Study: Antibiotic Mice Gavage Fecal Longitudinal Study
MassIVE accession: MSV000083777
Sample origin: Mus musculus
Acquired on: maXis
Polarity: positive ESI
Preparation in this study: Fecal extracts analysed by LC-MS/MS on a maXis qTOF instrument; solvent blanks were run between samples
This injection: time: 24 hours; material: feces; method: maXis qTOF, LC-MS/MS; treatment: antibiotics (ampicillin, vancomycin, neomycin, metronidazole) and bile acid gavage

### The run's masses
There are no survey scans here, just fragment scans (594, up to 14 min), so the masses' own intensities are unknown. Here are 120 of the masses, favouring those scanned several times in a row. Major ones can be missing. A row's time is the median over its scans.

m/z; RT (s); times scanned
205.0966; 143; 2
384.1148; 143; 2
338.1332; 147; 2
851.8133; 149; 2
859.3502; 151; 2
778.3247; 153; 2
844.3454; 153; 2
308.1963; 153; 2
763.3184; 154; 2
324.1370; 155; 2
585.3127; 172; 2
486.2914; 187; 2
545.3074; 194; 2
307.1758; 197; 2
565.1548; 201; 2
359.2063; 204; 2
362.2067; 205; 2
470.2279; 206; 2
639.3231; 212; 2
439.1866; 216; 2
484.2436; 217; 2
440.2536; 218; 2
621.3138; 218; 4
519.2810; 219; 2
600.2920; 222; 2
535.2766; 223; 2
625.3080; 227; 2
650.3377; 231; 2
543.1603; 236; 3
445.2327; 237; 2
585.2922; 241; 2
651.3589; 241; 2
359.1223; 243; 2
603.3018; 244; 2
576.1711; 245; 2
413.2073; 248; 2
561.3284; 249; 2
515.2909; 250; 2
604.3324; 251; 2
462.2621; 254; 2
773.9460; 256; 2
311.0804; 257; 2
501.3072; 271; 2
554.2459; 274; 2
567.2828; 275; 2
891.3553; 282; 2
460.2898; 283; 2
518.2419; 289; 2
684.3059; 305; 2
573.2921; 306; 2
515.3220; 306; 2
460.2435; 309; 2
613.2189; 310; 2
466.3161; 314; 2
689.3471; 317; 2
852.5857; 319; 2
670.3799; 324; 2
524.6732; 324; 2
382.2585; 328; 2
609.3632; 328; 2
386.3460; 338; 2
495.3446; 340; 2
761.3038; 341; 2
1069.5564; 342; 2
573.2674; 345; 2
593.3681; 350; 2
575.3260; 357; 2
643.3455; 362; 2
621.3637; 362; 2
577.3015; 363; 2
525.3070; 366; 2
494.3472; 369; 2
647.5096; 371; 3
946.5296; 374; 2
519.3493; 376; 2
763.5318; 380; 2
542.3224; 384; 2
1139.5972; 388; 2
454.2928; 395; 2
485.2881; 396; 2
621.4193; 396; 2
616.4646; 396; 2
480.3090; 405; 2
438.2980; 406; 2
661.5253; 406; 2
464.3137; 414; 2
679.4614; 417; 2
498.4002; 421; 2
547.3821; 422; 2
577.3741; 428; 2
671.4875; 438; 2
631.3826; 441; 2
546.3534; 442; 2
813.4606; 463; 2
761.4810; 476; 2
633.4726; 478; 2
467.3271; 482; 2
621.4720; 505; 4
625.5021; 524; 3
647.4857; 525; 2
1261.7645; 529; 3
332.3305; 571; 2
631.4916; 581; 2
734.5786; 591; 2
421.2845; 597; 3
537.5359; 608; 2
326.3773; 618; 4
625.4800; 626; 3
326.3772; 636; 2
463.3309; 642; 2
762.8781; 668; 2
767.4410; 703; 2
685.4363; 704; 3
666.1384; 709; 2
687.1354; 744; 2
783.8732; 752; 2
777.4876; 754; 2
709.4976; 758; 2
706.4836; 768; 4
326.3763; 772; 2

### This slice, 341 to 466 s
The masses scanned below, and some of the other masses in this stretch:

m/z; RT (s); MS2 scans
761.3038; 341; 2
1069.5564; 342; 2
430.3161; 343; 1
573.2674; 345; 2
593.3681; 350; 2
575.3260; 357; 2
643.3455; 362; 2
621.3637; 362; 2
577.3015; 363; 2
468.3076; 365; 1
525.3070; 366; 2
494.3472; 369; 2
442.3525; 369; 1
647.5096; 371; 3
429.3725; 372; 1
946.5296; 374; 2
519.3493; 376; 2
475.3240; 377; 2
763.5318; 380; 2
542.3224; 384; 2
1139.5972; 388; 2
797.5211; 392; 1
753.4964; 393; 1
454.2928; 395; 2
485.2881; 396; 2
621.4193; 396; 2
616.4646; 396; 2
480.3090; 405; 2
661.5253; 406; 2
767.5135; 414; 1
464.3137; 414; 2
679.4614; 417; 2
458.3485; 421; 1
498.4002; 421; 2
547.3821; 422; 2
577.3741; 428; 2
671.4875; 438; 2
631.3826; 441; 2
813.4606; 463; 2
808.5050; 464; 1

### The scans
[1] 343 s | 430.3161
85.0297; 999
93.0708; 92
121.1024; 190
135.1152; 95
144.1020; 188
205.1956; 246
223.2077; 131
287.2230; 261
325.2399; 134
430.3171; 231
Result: [M+H]+ of CAR 16:1;O2, C23H43NO6 (rule-based lipid annotation). The places of the oxygens and of any double bond are not determined.
Peak assignments: 430.3171 C23H44NO6+ (precursor) | 325.2399 C22H31NO+• | 287.2230 C16H31O4+ (loss of C7H13NO2) | 205.1956 C15H25+ | 144.1020 C7H14NO2+ | 93.0708 C7H9+

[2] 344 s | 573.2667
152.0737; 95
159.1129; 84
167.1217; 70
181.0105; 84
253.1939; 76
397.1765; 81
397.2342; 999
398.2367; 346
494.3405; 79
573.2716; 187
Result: Composition C29H42NaO10+; not identified further.
Peak assignments: 573.2716 C29H42NaO10+ (precursor) | 397.2342 C23H34NaO4+ (loss of C6H8O6) | 181.0105 C6H6NaO5+

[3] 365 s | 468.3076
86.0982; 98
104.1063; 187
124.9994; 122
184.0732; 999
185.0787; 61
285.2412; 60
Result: lysophosphatidylcholine; LPC 14:0; C22H46NO7P; [M+H]+.
Peak assignments: 285.2412 C17H33O3+ (loss of C5H14NO4P) | 184.0732 C5H15NO4P+ | 124.9994 C2H6O4P+ | 104.1063 C5H14NO+

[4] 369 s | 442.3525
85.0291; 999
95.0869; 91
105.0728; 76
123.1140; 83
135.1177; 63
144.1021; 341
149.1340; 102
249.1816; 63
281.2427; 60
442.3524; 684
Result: [M+H]+ of CAR 18:1;O, C25H47NO5 (rule-based lipid annotation). Only the carbons, unsaturation and extra oxygens of the chain are known.
Peak assignments: 442.3524 C25H48NO5+ (precursor) | 144.1021 C7H14NO2+ | 135.1177 C10H15+ | 85.0291 C4H5O2+

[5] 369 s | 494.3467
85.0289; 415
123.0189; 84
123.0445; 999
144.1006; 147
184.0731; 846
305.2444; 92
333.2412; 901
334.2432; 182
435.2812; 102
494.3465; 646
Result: Fragments are those of a acylcarnitine. Mass fits CAR 21:4;O2, C28H47NO6, as [M+H]+. The places of the oxygens and of any double bond are not determined.
Peak assignments: 494.3465 C28H48NO6+ (precursor) | 333.2412 C21H33O3+ (loss of C7H15NO3) | 123.0445 C7H7O2+ | 85.0289 C4H5O2+

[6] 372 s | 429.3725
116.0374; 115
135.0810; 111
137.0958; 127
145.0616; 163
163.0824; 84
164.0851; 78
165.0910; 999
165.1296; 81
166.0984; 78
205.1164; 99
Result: Composition C29H49O2+; not identified further.
Peak assignments: 165.0910 C10H13O2+ | 137.0958 C9H13O+ | 135.0810 C9H11O+

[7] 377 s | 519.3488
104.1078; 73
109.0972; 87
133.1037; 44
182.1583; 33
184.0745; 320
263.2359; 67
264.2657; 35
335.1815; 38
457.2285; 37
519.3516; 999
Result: Low-mass fragments fit 104.1078 C5H14NO+. Commonly read as 104.1078 (choline), though other structures fit.

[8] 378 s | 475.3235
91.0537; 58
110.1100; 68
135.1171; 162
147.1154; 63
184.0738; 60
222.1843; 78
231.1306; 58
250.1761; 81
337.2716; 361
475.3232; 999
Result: Ion formula probably C23H48NaO8+. This ion alone may not settle the call.

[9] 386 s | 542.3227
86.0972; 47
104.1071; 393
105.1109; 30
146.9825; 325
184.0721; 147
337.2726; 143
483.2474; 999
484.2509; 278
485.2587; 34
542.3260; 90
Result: Composition C26H50NNaO7P+; not identified further. Class: Glycerophospholipids.
Peak assignments: 542.3260 C26H50NNaO7P+ (precursor) | 483.2474 C23H41NaO7P+ (loss of C3H9N) | 146.9825 C2H5NaO4P+ | 104.1071 C5H14NO+ | 86.0972 C5H12N+

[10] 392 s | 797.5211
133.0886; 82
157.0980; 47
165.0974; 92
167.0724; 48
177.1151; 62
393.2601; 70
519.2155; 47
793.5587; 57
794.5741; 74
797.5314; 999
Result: Ion formula probably C38H78NaO15+. This ion alone may not settle the call.

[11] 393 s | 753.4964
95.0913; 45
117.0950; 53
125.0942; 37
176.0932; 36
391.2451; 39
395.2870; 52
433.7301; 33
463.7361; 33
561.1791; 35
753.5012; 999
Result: Composition C36H74NaO14+; not identified further. This ion alone may not settle the call.

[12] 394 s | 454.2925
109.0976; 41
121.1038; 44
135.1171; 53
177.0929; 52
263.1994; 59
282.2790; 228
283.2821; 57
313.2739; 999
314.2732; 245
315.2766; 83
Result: lysophosphatidylethanolamine; LPE 16:0; C21H44NO7P; [M+H]+.
Peak assignments: 313.2739 C19H37O3+ (loss of C2H8NO4P) | 282.2790 C18H36NO+ (loss of C3H9O6P) | 135.1171 C10H15+

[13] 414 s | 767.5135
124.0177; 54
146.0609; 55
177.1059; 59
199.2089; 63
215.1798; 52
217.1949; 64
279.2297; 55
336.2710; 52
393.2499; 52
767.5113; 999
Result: Ion formula probably C37H76NaO14+. This ion alone may not settle the call.

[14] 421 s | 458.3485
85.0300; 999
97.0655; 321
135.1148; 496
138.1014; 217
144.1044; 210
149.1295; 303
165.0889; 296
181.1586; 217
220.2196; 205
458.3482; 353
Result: Low-mass fragments fit 97.0655 C6H9O+.

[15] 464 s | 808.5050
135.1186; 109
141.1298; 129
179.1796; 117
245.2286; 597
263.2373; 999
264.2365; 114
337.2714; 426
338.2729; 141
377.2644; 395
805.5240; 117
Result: No annotation.

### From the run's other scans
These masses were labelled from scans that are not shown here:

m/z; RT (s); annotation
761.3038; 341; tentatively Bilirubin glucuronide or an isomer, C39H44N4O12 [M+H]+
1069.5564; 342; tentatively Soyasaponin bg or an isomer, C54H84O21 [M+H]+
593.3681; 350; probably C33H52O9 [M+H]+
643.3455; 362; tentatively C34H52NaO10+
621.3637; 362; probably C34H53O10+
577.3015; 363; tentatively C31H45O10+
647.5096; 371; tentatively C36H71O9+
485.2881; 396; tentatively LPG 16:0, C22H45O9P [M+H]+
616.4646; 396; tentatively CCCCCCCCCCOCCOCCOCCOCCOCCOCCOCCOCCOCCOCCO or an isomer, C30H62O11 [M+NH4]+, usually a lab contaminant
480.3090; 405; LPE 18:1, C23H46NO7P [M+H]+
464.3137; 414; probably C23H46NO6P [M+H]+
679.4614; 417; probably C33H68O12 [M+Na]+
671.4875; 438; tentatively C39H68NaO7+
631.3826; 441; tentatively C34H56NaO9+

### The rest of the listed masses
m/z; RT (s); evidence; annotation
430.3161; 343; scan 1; CAR 16:1;O2, C23H43NO6 [M+H]+
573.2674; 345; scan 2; C29H42NaO10+
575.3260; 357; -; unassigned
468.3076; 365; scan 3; LPC 14:0, C22H46NO7P [M+H]+
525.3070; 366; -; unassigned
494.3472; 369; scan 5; CAR 21:4;O2, C28H47NO6 [M+H]+
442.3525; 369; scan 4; CAR 18:1;O, C25H47NO5 [M+H]+
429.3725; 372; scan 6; C29H49O2+
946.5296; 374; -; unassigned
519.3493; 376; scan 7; unassigned
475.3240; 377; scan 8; tentatively C23H48NaO8+
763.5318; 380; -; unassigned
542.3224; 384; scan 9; C26H50NNaO7P+
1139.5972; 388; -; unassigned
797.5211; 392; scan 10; tentatively C38H78NaO15+
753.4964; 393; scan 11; probably C36H74NaO14+
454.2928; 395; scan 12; LPE 16:0, C21H44NO7P [M+H]+
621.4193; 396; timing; probably [M+Na]+ of the molecule that gives 616.4646 (tentatively CCCCCCCCCCOCCOCCOCCOCCOCCOCCOCCOCCOCCOCCO or an isomer), usually a lab contaminant
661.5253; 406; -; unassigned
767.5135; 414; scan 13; tentatively C37H76NaO14+
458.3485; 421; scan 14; unassigned
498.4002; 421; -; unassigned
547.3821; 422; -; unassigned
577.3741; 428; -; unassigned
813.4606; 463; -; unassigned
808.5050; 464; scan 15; unassigned

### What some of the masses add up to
- At 396 s, 2 masses probably come from one molecule, tentatively CCCCCCCCCCOCCOCCOCCOCCOCCOCCOCCOCCOCCOCCO or an isomer (C30H62O11), usually a lab contaminant: 616.4646 [M+NH4]+ and 621.4193 [M+Na]+.